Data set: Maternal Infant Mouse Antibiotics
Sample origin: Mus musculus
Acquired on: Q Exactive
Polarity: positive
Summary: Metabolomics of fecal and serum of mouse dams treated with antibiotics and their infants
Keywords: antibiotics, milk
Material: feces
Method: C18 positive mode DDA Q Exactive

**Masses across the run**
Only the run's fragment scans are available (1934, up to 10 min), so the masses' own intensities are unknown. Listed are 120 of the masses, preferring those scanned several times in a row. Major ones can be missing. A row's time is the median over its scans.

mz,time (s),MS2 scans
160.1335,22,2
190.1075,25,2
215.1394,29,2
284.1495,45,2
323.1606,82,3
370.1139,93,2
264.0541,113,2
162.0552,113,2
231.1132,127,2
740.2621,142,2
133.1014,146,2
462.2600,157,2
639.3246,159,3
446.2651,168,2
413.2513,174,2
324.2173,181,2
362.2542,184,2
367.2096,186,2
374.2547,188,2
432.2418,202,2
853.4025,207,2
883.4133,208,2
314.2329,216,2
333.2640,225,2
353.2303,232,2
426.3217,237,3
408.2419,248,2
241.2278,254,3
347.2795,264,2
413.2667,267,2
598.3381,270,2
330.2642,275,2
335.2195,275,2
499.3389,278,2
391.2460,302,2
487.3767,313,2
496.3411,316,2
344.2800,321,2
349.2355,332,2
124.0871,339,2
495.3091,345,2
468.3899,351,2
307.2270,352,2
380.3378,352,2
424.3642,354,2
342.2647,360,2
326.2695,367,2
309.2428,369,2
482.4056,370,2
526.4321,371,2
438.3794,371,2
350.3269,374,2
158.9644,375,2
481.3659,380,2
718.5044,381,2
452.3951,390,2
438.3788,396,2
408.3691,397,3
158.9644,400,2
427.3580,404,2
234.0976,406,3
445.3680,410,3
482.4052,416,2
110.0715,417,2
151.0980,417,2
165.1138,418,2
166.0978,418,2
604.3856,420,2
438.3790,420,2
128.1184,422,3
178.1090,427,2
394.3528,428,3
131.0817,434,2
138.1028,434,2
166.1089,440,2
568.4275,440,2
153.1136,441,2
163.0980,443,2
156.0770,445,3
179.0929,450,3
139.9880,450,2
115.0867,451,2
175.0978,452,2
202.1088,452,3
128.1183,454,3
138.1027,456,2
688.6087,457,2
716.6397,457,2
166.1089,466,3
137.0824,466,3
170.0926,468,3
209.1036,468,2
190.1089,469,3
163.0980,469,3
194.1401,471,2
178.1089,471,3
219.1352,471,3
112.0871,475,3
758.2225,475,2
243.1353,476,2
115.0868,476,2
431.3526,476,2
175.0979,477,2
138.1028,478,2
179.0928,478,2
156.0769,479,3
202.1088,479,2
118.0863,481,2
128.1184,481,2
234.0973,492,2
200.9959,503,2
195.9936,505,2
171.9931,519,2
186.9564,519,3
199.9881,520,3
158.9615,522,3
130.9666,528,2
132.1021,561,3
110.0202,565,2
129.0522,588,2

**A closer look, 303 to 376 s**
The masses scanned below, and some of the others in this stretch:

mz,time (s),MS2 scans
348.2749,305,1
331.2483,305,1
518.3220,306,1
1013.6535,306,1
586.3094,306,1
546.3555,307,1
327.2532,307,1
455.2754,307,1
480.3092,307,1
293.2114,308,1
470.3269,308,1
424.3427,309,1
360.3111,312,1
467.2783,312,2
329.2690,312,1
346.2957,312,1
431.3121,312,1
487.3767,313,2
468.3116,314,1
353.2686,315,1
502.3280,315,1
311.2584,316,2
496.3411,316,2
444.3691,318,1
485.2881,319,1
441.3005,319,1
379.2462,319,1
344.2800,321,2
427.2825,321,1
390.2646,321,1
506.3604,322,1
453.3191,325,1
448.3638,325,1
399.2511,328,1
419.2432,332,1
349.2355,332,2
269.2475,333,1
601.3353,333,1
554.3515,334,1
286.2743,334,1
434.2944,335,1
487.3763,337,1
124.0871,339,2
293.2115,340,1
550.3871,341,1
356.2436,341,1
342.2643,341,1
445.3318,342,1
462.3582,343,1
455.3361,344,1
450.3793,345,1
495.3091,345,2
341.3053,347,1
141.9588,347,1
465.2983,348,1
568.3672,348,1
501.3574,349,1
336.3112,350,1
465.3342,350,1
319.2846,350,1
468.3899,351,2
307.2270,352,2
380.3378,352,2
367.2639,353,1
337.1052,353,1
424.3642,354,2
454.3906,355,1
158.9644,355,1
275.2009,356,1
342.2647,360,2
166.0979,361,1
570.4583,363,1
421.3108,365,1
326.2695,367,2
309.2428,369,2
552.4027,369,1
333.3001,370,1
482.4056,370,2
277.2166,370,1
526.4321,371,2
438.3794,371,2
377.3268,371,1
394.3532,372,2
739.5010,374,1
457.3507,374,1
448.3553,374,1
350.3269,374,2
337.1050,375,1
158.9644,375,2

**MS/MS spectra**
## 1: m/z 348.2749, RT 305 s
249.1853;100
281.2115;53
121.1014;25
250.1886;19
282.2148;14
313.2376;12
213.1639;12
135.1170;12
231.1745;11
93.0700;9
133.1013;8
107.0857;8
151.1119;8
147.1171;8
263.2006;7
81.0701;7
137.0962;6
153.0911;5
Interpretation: C18H38NO5+; most likely C18H34O5 as [M+NH4]+. No structure assigned. (p = 0.96).
Assigned peaks:
81.0701 C6H9+
93.0700 C7H9+
107.0857 C8H11+
121.1014 C9H13+
133.1013 C10H13+
135.1170 C10H15+
137.0962 C9H13O+
147.1171 C11H15+
151.1119 C10H15O+
153.0911 C9H13O2+
231.1745 C16H23O+
249.1853 C16H25O2+
263.2006 C17H27O2+
281.2115 C17H29O3+
313.2376 C18H33O4+
Chance of each structure for C18H34O5 [M+NH4]+:
11% COC(=O)CCCCCCCC(O)CCCCCCC(=O)OC (in silico)
3% COC(=O)CCCCCCCCC(O)CCCCCC(=O)OC (in silico)
86% not listed

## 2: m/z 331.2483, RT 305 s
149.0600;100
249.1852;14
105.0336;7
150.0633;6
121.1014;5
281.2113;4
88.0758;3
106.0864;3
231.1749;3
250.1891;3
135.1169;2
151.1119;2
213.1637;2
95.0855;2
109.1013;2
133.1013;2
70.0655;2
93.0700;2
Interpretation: C18H35O5+; most likely C18H34O5 as [M+H]+. No structure assigned. (p = 0.91).
Assigned peaks:
105.0336 C7H5O+
121.1014 C9H13+
149.0600 C9H9O2+
249.1852 C16H25O2+
Chance of each structure for C18H34O5 [M+H]+:
13% COC(=O)CCCCCCCC(O)CCCCCCC(=O)OC (in silico)
87% not listed

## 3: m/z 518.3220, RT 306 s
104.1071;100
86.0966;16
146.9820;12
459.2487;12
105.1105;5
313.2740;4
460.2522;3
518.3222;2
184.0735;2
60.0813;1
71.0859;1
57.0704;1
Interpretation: C24H50NO7P, seen as [M+Na]+: LPC 16:0.
Assigned peaks:
57.0704 C4H9+
60.0813 C3H10N+
71.0859 C5H11+
86.0966 C5H12N+
104.1071 C5H14NO+
146.9820 C2H5NaO4P+
313.2740 C19H37O3+
459.2487 C21H41NaO7P+
518.3222 precursor

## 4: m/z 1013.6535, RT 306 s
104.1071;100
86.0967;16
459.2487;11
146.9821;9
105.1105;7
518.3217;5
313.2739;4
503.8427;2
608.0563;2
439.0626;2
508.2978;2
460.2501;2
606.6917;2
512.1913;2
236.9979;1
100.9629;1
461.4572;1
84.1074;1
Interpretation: Comes out with scan 3, and together they fit one molecule, C24H50NO7P, as [M+Na]+ there and [2M+Na]+ here. That would make the ion C48H100N2NaO14P2+.
Assigned peaks:
86.0967 C5H12N+
104.1071 C5H14NO+
146.9821 C2H5NaO4P+
518.3217 C24H50NNaO7P+

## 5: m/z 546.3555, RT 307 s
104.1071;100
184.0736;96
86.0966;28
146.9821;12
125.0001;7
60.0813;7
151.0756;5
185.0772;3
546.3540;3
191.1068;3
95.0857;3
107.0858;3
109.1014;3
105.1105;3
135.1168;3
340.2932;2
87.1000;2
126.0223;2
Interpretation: Composition C28H53NO7P+; not identified further. (p = 0.94).
Assigned peaks:
60.0813 C3H10N+
86.0966 C5H12N+
104.1071 C5H14NO+
125.0001 C2H6O4P+
151.0756 C9H11O2+
184.0736 C5H15NO4P+
546.3540 precursor

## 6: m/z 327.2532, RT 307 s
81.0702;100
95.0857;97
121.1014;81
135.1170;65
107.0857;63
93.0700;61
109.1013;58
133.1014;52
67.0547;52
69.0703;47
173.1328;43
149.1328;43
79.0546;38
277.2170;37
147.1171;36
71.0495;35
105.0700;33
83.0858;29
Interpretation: Composition C19H35O4+; not identified further. (p = 1.00).
Assigned peaks:
67.0547 C5H7+
69.0703 C5H9+
71.0495 C4H7O+
79.0546 C6H7+
81.0702 C6H9+
83.0858 C6H11+
93.0700 C7H9+
95.0857 C7H11+
105.0700 C8H9+
107.0857 C8H11+
109.1013 C8H13+
121.1014 C9H13+
133.1014 C10H13+
135.1170 C10H15+
147.1171 C11H15+
149.1328 C11H17+
173.1328 C13H17+
277.2170 C18H29O2+

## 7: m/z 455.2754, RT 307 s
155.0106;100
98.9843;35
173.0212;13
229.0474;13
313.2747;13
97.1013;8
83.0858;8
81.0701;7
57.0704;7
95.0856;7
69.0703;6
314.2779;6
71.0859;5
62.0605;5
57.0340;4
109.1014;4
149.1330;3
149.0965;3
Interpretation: C21H44O8P+; most likely C21H43O8P as [M+H]+. No structure assigned. (p = 0.95).
Assigned peaks:
57.0340 C3H5O+
57.0704 C4H9+
69.0703 C5H9+
71.0859 C5H11+
81.0701 C6H9+
83.0858 C6H11+
95.0856 C7H11+
97.1013 C7H13+
98.9843 H4O4P+
155.0106 C3H8O5P+
173.0212 C3H10O6P+
229.0474 C6H14O7P+
313.2747 C19H37O3+

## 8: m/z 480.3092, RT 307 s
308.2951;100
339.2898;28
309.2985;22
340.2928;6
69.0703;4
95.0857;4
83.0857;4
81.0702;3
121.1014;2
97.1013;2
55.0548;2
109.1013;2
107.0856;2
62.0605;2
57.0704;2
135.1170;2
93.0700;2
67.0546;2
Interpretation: Lipid LPE 18:1 (C23H46NO7P, [M+H]+); chains and positions are not fixed. (p = 0.91).
Assigned peaks:
69.0703 C5H9+
308.2951 C20H38NO+
339.2898 C21H39O3+

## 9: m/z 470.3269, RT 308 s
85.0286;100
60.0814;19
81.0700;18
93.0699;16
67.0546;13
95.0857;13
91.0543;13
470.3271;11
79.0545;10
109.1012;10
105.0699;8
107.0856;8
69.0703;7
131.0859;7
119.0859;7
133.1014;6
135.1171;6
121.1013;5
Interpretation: Composition C29H44NO4+; not identified further. (p = 0.99).
Assigned peaks:
60.0814 C3H10N+
67.0546 C5H7+
69.0703 C5H9+
79.0545 C6H7+
81.0700 C6H9+
85.0286 C4H5O2+
91.0543 C7H7+
93.0699 C7H9+
95.0857 C7H11+
105.0699 C8H9+
107.0856 C8H11+
109.1012 C8H13+
119.0859 C9H11+
121.1013 C9H13+
131.0859 C10H11+
133.1014 C10H13+
135.1171 C10H15+
470.3271 precursor

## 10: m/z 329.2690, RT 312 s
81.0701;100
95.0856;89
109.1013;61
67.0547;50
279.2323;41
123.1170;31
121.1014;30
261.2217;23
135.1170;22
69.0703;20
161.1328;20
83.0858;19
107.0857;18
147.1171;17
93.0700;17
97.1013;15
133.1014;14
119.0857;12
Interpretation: C19H37O4+; most likely C19H36O4 as [M+H]+. No structure assigned. (p = 0.86).
Assigned peaks:
67.0547 C5H7+
69.0703 C5H9+
81.0701 C6H9+
83.0858 C6H11+
93.0700 C7H9+
95.0856 C7H11+
97.1013 C7H13+
107.0857 C8H11+
109.1013 C8H13+
119.0857 C9H11+
121.1014 C9H13+
123.1170 C9H15+
133.1014 C10H13+
135.1170 C10H15+
147.1171 C11H15+
161.1328 C12H17+
261.2217 C18H29O+
279.2323 C18H31O2+

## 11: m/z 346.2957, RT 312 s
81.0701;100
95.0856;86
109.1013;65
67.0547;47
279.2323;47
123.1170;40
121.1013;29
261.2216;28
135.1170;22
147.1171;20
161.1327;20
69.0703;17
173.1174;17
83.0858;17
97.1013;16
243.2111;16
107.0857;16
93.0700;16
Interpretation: Elutes with scan 10, and together they fit one molecule, C19H36O4, as [M+H]+ there and [M+NH4]+ here. So this ion is probably C19H40NO4+.
Assigned peaks:
67.0547 C5H7+
69.0703 C5H9+
81.0701 C6H9+
83.0858 C6H11+
93.0700 C7H9+
95.0856 C7H11+
97.1013 C7H13+
107.0857 C8H11+
109.1013 C8H13+
121.1013 C9H13+
123.1170 C9H15+
135.1170 C10H15+
147.1171 C11H15+
161.1327 C12H17+
173.1174 C9H17O3+
243.2111 C18H27+
261.2216 C18H29O+
279.2323 C18H31O2+

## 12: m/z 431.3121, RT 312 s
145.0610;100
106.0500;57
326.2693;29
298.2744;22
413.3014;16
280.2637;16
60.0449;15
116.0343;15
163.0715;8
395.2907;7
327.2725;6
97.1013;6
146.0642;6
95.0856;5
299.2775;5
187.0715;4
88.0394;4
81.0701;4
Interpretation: C22H43N2O6+; most likely C22H42N2O6 as [M+H]+. No structure assigned. (p = 0.98).
Assigned peaks:
60.0449 C2H6NO+
81.0701 C6H9+
88.0394 C3H6NO2+
95.0856 C7H11+
97.1013 C7H13+
106.0500 C3H8NO3+
116.0343 C4H6NO3+
145.0610 C5H9N2O3+
163.0715 C5H11N2O4+
187.0715 C7H11N2O4+
280.2637 C18H34NO+
298.2744 C18H36NO2+
326.2693 C19H36NO3+
395.2907 C22H39N2O4+
413.3014 C22H41N2O5+

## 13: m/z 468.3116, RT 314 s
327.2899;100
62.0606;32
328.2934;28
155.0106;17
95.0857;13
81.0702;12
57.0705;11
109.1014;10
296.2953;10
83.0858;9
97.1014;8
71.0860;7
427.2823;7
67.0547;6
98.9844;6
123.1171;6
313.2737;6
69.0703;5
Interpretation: Ranked ion formulas (unconfirmed): C29H42NO4+, score 0.72. Top candidate: [M+H]+ of C29H41NO4. Assuming C29H42NO4+: fragment formulas: 313.2737 C19H37O3+, 123.1171 C9H15+, 109.1014 C8H13+, 97.1014 C7H13+, 95.0857 C7H11+, 83.0858 C6H11+, 81.0702 C6H9+, 71.0860 C5H11+, 69.0703 C5H9+, 67.0547 C5H7+, 62.0606 C2H8NO+, 57.0705 C4H9+. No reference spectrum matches.

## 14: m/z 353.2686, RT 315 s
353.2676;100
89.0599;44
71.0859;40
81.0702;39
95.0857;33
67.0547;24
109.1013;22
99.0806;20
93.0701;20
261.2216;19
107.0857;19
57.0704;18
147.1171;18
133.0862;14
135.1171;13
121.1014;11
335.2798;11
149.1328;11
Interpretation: Composition C21H37O4+; not identified further. (p = 1.00).
Assigned peaks:
57.0704 C4H9+
67.0547 C5H7+
71.0859 C5H11+
81.0702 C6H9+
93.0701 C7H9+
95.0857 C7H11+
99.0806 C6H11O+
107.0857 C8H11+
109.1013 C8H13+
121.1014 C9H13+
135.1171 C10H15+
147.1171 C11H15+
149.1328 C11H17+
261.2216 C18H29O+
353.2676 precursor

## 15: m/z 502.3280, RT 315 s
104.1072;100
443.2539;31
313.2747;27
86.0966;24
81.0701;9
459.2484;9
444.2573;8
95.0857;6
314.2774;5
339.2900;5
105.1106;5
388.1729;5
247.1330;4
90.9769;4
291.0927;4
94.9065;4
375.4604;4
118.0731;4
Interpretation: C24H50NNaO6P+; most likely C24H50NO6P as [M+Na]+. No structure assigned. (p = 0.94).
Assigned peaks:
81.0701 C6H9+
86.0966 C5H12N+
95.0857 C7H11+
104.1072 C5H14NO+
247.1330 C15H19O3+
313.2747 C19H37O3+
339.2900 C21H39O3+
443.2539 C21H41NaO6P+

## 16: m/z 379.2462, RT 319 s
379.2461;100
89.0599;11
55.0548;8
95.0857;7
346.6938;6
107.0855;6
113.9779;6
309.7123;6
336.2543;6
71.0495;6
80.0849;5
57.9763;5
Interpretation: Composition C20H36NaO5+; not identified further. Another ion of the same compound would help confirm this. (p = 0.93).
Assigned peaks:
55.0548 C4H7+
71.0495 C4H7O+
95.0857 C7H11+
107.0855 C8H11+
379.2461 precursor

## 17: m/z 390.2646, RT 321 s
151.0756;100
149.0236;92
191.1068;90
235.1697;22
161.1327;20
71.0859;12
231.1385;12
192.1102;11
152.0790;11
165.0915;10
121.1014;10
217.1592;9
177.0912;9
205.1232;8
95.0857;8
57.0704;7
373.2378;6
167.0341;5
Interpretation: Composition C23H36NO4+; not identified further. (p = 1.00). Likely class: Prenol lipids.
Assigned peaks:
57.0704 C4H9+
71.0859 C5H11+
95.0857 C7H11+
121.1014 C9H13+
149.0236 C8H5O3+
151.0756 C9H11O2+
161.1327 C12H17+
165.0915 C10H13O2+
167.0341 C8H7O4+
177.0912 C11H13O2+
191.1068 C12H15O2+
205.1232 C13H17O2+
217.1592 C15H21O+
231.1385 C15H19O2+
235.1697 C15H23O2+
373.2378 C23H33O4+

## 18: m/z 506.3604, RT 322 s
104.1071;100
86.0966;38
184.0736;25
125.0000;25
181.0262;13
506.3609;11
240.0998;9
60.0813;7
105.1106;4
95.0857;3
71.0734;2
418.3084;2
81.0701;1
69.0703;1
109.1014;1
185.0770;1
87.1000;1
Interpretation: Lipid LPC O-18:2 (C26H52NO6P, [M+H]+); chains and positions are not fixed. (p = 0.93).
Assigned peaks:
60.0813 C3H10N+
86.0966 C5H12N+
104.1071 C5H14NO+
125.0000 C2H6O4P+
181.0262 C5H10O5P+
184.0736 C5H15NO4P+
240.0998 C8H19NO5P+
506.3609 precursor

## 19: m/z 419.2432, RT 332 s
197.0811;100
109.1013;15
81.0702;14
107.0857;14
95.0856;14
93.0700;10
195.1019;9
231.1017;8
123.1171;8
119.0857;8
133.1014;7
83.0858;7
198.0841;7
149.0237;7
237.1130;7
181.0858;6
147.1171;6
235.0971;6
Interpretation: Composition C24H35O6+; not identified further. (p = 1.00).
Assigned peaks:
81.0702 C6H9+
83.0858 C6H11+
93.0700 C7H9+
95.0856 C7H11+
107.0857 C8H11+
109.1013 C8H13+
119.0857 C9H11+
123.1171 C9H15+
133.1014 C10H13+
147.1171 C11H15+
149.0237 C8H5O3+
181.0858 C10H13O3+
195.1019 C11H15O3+
197.0811 C10H13O4+
231.1017 C14H15O3+
235.0971 C13H15O4+
237.1130 C13H17O4+

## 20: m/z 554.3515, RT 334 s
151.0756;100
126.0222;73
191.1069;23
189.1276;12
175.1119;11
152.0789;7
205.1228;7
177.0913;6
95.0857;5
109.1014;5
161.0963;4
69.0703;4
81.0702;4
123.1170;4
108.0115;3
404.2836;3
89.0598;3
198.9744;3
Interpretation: C30H52NO6S+; most likely C30H51NO6S as [M+H]+. No structure assigned. (p = 0.95).
Assigned peaks:
95.0857 C7H11+
109.1014 C8H13+
126.0222 C2H8NO3S+
151.0756 C9H11O2+
161.0963 C11H13O+
175.1119 C12H15O+
177.0913 C11H13O2+
189.1276 C13H17O+
191.1069 C12H15O2+
205.1228 C13H17O2+
Chance of each structure for C30H51NO6S [M+H]+:
20% Cc1c(O)cc2c(c1C)OC(C)(CCCC(C)CCCC(C)CCCC(C)C(=O)NCCS(=O)(=O)O)CC2 (in silico)
80% not listed

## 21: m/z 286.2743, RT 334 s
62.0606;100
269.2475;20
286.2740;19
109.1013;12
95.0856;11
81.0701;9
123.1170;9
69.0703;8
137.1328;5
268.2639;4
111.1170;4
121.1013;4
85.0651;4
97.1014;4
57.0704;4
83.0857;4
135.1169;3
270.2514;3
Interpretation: Level 3: NAE 15:0 | C17H35NO2 | [M+H]+.
Assigned peaks:
62.0606 C2H8NO+
69.0703 C5H9+
81.0701 C6H9+
95.0856 C7H11+
109.1013 C8H13+
111.1170 C8H15+
123.1170 C9H15+
137.1328 C10H17+
268.2639 C17H34NO+
269.2475 C17H33O2+
286.2740 precursor

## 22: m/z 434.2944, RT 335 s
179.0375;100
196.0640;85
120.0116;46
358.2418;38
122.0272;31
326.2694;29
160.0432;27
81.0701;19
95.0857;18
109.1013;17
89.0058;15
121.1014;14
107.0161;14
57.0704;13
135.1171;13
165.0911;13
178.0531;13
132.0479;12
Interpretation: C22H44NO5S+; most likely C22H43NO5S as [M+H]+. No structure assigned. (p = 0.96).
Assigned peaks:
57.0704 C4H9+
81.0701 C6H9+
89.0058 C3H5OS+
95.0857 C7H11+
107.0161 C3H7O2S+
109.1013 C8H13+
120.0116 C3H6NO2S+
121.1014 C9H13+
122.0272 C3H8NO2S+
132.0479 C5H10NOS+
135.1171 C10H15+
160.0432 C6H10NO2S+
165.0911 C10H13O2+
178.0531 C6H12NO3S+
179.0375 C6H11O4S+
196.0640 C6H14NO4S+
326.2694 C19H36NO3+
358.2418 C19H36NO3S+
Chance of each structure for C22H43NO5S [M+H]+:
50% CCCCCCCCCCCCCCCC(=O)NC(CSCC(O)CO)C(=O)O
9% CCCCCCCCCCCCCCCC(=O)NC(CSC(CO)CO)C(=O)O
41% not listed

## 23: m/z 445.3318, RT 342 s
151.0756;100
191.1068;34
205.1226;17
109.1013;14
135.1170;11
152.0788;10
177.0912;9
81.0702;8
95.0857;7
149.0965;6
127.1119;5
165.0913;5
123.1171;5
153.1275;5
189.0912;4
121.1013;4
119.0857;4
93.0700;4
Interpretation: Composition C28H45O4+; not identified further. (p = 1.00).
Assigned peaks:
81.0702 C6H9+
95.0857 C7H11+
109.1013 C8H13+
121.1013 C9H13+
123.1171 C9H15+
127.1119 C8H15O+
135.1170 C10H15+
149.0965 C10H13O+
151.0756 C9H11O2+
153.1275 C10H17O+
165.0913 C10H13O2+
177.0912 C11H13O2+
189.0912 C12H13O2+
191.1068 C12H15O2+
205.1226 C13H17O2+

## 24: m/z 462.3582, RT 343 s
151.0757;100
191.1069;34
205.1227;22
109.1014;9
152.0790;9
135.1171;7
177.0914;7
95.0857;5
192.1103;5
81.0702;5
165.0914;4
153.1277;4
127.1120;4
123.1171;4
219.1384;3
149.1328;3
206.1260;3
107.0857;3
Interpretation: C28H48NO4+; most likely C28H44O4 as [M+NH4]+. No structure assigned. (p = 0.99).
Assigned peaks:
81.0702 C6H9+
95.0857 C7H11+
109.1014 C8H13+
123.1171 C9H15+
127.1120 C8H15O+
135.1171 C10H15+
151.0757 C9H11O2+
153.1277 C10H17O+
165.0914 C10H13O2+
177.0914 C11H13O2+
191.1069 C12H15O2+
205.1227 C13H17O2+

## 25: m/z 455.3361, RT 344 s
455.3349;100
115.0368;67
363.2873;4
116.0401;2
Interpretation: C24H48NaO6+; most likely C24H48O6 as [M+Na]+. No structure assigned. (p = 1.00).
Assigned peaks:
115.0368 C3H8NaO3+
363.2873 C21H40NaO3+
455.3349 precursor

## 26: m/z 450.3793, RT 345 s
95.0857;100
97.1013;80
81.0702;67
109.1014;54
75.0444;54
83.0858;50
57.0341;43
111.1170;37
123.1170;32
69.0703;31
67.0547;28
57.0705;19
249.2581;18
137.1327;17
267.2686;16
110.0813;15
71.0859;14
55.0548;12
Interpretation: Comes out with scan 25, and the two masses fit one molecule, C24H48O6, as [M+Na]+ there and [M+NH4]+ here. The ion is then C24H52NO6+.
Assigned peaks:
55.0548 C4H7+
57.0341 C3H5O+
57.0705 C4H9+
67.0547 C5H7+
69.0703 C5H9+
71.0859 C5H11+
75.0444 C3H7O2+
81.0702 C6H9+
83.0858 C6H11+
95.0857 C7H11+
97.1013 C7H13+
109.1014 C8H13+
111.1170 C8H15+
123.1170 C9H15+
137.1327 C10H17+

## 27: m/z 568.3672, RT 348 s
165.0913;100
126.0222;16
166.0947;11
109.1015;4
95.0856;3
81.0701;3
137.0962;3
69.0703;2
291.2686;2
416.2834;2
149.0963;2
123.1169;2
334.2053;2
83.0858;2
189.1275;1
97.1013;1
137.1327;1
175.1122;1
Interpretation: Composition C31H54NO6S+; not identified further. (p = 0.98).
Assigned peaks:
126.0222 C2H8NO3S+
165.0913 C10H13O2+

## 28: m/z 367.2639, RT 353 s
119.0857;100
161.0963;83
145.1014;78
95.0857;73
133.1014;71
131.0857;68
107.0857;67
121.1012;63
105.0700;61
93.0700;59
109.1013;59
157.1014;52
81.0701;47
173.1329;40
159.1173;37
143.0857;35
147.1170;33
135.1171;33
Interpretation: Composition C25H35O2+; not identified further. (p = 0.99).
Assigned peaks:
81.0701 C6H9+
93.0700 C7H9+
95.0857 C7H11+
105.0700 C8H9+
107.0857 C8H11+
109.1013 C8H13+
119.0857 C9H11+
121.1012 C9H13+
131.0857 C10H11+
133.1014 C10H13+
135.1171 C10H15+
143.0857 C11H11+
145.1014 C11H13+
147.1170 C11H15+
157.1014 C12H13+
159.1173 C12H15+
161.0963 C11H13O+
173.1329 C13H17+
Chance of each structure:
19% CC(C=O)=CC=CC=C(C)C=CC=C(C)C=CC1C(C)=CC(O)CC1(C)C as [M+H]+
8% CC(C=O)=CC=CC=C(C)C=CC=C(C)C=CC1(O)C(C)(C)CCCC1(C)O as [M+H-H2O]+
73% not listed

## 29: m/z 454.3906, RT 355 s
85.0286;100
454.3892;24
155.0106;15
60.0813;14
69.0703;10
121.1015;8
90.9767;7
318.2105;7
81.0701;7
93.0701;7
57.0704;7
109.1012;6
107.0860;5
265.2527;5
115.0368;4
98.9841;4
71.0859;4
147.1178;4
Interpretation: Composition C27H52NO4+; not identified further. (p = 0.99).
Assigned peaks:
57.0704 C4H9+
60.0813 C3H10N+
69.0703 C5H9+
81.0701 C6H9+
85.0286 C4H5O2+
93.0701 C7H9+
107.0860 C8H11+
109.1012 C8H13+
121.1015 C9H13+
265.2527 C18H33O+
454.3892 precursor

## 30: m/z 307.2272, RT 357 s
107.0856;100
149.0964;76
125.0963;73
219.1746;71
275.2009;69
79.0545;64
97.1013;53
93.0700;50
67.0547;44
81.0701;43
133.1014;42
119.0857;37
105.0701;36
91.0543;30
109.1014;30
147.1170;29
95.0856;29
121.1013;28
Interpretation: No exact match. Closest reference: FA 18:4;O ([M+H]+ 293.2111), shifted by +14.0157 (+CH2). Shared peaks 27, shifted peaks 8. Ion C19H31O3+, neutral C19H30O3. Suggests one more CH2 (methylated form or homolog). The scaffold is a hypothesis.
Assigned peaks:
67.0547 C5H7+
79.0545 C6H7+
81.0701 C6H9+
91.0543 C7H7+
93.0700 C7H9+
95.0856 C7H11+
97.1013 C7H13+
105.0701 C8H9+
107.0856 C8H11+
109.1014 C8H13+
119.0857 C9H11+
121.1013 C9H13+
125.0963 C8H13O+
133.1014 C10H13+
147.1170 C11H15+
149.0964 C10H13O+
275.2009 C18H27O2+

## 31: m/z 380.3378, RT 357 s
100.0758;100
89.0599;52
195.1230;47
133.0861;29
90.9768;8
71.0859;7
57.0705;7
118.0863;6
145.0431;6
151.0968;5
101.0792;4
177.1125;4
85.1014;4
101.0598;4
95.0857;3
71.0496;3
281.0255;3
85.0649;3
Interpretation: Composition C20H46NO5+; not identified further. (p = 0.95). Likely class: Organooxygen compounds.
Assigned peaks:
57.0705 C4H9+
71.0859 C5H11+
85.1014 C6H13+
101.0598 C5H9O2+
151.0968 C6H15O4+
195.1230 C8H19O5+

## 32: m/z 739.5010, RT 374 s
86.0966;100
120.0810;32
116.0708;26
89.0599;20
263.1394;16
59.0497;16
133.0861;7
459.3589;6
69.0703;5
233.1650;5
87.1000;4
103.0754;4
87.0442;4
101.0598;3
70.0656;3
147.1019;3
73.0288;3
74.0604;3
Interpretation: C42H67N4O7+; most likely C42H66N4O7 as [M+H]+. No structure assigned. A better scan would help confirm this. (p = 0.86).
Assigned peaks:
59.0497 C3H7O+
69.0703 C5H9+
86.0966 C5H12N+
103.0754 C5H11O2+
116.0708 C5H10NO2+
120.0810 C8H10N+
233.1650 C14H21N2O+
263.1394 C14H19N2O3+
459.3589 C28H47N2O3+
Chance of each structure for C42H66N4O7 [M+H]+:
15% CCCCCC=CCC=CCCCCCCCC(=O)NC(C(=O)NC(C(=O)NC(Cc1ccccc1)C(=O)N1CCCC1C(=O)O)C(C)CC)C(C)O (in silico)
85% not listed

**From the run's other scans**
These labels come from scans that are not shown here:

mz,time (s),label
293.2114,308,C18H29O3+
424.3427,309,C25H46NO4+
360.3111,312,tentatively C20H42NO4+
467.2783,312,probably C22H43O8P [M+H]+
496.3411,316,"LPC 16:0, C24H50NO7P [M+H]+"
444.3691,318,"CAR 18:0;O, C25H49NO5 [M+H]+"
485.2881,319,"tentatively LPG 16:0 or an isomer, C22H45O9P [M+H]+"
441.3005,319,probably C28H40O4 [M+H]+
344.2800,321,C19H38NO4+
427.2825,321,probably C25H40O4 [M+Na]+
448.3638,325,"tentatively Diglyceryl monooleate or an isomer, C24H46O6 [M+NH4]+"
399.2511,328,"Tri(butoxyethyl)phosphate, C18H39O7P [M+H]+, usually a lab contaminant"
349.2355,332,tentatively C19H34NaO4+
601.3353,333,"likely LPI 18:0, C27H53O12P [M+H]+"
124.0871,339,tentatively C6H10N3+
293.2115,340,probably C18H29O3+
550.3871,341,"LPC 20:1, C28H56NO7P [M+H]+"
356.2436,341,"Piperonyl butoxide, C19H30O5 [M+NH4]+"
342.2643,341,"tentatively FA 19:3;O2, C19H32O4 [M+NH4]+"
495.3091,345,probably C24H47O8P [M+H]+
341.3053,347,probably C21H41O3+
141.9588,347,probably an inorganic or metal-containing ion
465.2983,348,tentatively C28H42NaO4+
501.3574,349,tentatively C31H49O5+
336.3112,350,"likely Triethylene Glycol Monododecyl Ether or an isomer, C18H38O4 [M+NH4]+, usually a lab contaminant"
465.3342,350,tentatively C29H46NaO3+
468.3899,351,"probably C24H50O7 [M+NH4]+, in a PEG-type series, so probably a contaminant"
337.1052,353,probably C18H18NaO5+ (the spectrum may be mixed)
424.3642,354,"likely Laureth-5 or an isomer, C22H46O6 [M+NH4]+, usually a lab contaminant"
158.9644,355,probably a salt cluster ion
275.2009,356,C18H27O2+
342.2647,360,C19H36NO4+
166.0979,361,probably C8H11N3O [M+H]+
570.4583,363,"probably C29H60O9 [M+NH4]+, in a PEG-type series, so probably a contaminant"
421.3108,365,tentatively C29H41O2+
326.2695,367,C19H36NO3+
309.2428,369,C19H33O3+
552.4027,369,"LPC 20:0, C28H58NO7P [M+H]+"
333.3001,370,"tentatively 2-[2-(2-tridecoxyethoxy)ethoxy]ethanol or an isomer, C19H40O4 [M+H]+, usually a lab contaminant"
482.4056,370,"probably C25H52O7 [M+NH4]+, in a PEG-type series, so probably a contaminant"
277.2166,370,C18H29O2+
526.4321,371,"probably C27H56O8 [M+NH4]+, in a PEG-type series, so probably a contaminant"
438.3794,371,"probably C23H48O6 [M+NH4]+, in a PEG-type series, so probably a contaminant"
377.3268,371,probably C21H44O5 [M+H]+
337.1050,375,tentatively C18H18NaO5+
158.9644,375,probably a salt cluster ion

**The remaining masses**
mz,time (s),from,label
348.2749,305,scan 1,probably C18H34O5 [M+NH4]+
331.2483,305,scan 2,probably C18H34O5 [M+H]+
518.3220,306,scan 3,"putatively LPC 16:0, C24H50NO7P [M+Na]+"
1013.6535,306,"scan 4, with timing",probably [2M+Na]+ of the molecule that gives 518.3220 (putatively LPC 16:0)
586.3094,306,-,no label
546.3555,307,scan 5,C28H53NO7P+
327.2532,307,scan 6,C19H35O4+
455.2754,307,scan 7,probably C21H43O8P [M+H]+
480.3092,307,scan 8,"LPE 18:1, C23H46NO7P [M+H]+"
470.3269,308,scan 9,C29H44NO4+
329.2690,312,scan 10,probably C19H36O4 [M+H]+
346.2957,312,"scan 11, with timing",probably [M+NH4]+ of the molecule that gives 329.2690 (C19H36O4)
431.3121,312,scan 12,probably C22H42N2O6 [M+H]+
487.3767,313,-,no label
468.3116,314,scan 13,no label
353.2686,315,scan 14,C21H37O4+
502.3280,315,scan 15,probably C24H50NO6P [M+Na]+
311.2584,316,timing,probably [M+H-H2O]+ of the molecule that gives 329.2690 (C19H36O4)
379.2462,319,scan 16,probably C20H36NaO5+
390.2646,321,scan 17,C23H36NO4+
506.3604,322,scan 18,"LPC O-18:2, C26H52NO6P [M+H]+"
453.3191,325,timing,probably [M+Na]+ of the molecule that gives 448.3638 (tentatively Diglyceryl monooleate or an isomer)
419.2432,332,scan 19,C24H35O6+
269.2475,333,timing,probably [M+H-NH3]+ of the molecule that gives 286.2743 (NAE 15:0)
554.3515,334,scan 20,probably C30H51NO6S [M+H]+
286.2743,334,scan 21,"NAE 15:0, C17H35NO2 [M+H]+"
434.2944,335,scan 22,probably C22H43NO5S [M+H]+
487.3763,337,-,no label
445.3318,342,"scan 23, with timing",probably [M+H]+ of the molecule that gives 462.3582 (C28H44O4)
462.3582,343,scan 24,probably C28H44O4 [M+NH4]+
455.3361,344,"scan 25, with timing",probably [M+Na]+ of the molecule that gives 450.3793 (C24H48O6)
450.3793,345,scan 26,probably C24H48O6 [M+NH4]+
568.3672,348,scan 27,C31H54NO6S+
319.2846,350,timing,"probably [M+H]+ of the molecule that gives 336.3112 (likely Triethylene Glycol Monododecyl Ether or an isomer), usually a lab contaminant"
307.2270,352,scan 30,probably C19H30O3 [M+H]+
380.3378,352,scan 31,"C20H46NO5+, in a PEG-type series, so probably a contaminant"
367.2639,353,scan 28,C25H35O2+
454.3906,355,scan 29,C27H52NO4+
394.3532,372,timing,probably [M+NH4]+ of the molecule that gives 377.3268 (C21H44O5)
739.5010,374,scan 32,probably C42H66N4O7 [M+H]+
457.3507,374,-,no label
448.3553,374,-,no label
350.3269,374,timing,"probably [M+NH4]+ of the molecule that gives 333.3001 (tentatively 2-[2-(2-tridecoxyethoxy)ethoxy]ethanol or an isomer), usually a lab contaminant"

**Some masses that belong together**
- At 306 s, 2 masses probably come from one molecule, putatively LPC 16:0 (C24H50NO7P): 518.3220 [M+Na]+ and 1013.6535 [2M+Na]+.
- At 312 s, 3 masses probably come from one molecule, C19H36O4: 329.2690 [M+H]+, 346.2957 [M+NH4]+ and 311.2584 [M+H-H2O]+.
- At 325 s, 2 masses probably come from one molecule, tentatively Diglyceryl monooleate or an isomer (C24H46O6): 448.3638 [M+NH4]+ and 453.3191 [M+Na]+.
- At 334 s, 2 masses probably come from one molecule, NAE 15:0 (C17H35NO2): 286.2743 [M+H]+ and 269.2475 [M+H-NH3]+.
- At 343 s, 2 masses probably come from one molecule, C28H44O4: 462.3582 [M+NH4]+ and 445.3318 [M+H]+.
- At 345 s, 2 masses probably come from one molecule, C24H48O6: 450.3793 [M+NH4]+ and 455.3361 [M+Na]+.
- At 350 s, 2 masses probably come from one molecule, likely Triethylene Glycol Monododecyl Ether or an isomer (C18H38O4), usually a lab contaminant: 336.3112 [M+NH4]+ and 319.2846 [M+H]+.
- At 370 s, 2 masses probably come from one molecule, tentatively 2-[2-(2-tridecoxyethoxy)ethoxy]ethanol or an isomer (C19H40O4), usually a lab contaminant: 333.3001 [M+H]+ and 350.3269 [M+NH4]+.
- At 371 s, 2 masses probably come from one molecule, C21H44O5: 377.3268 [M+H]+ and 394.3532 [M+NH4]+.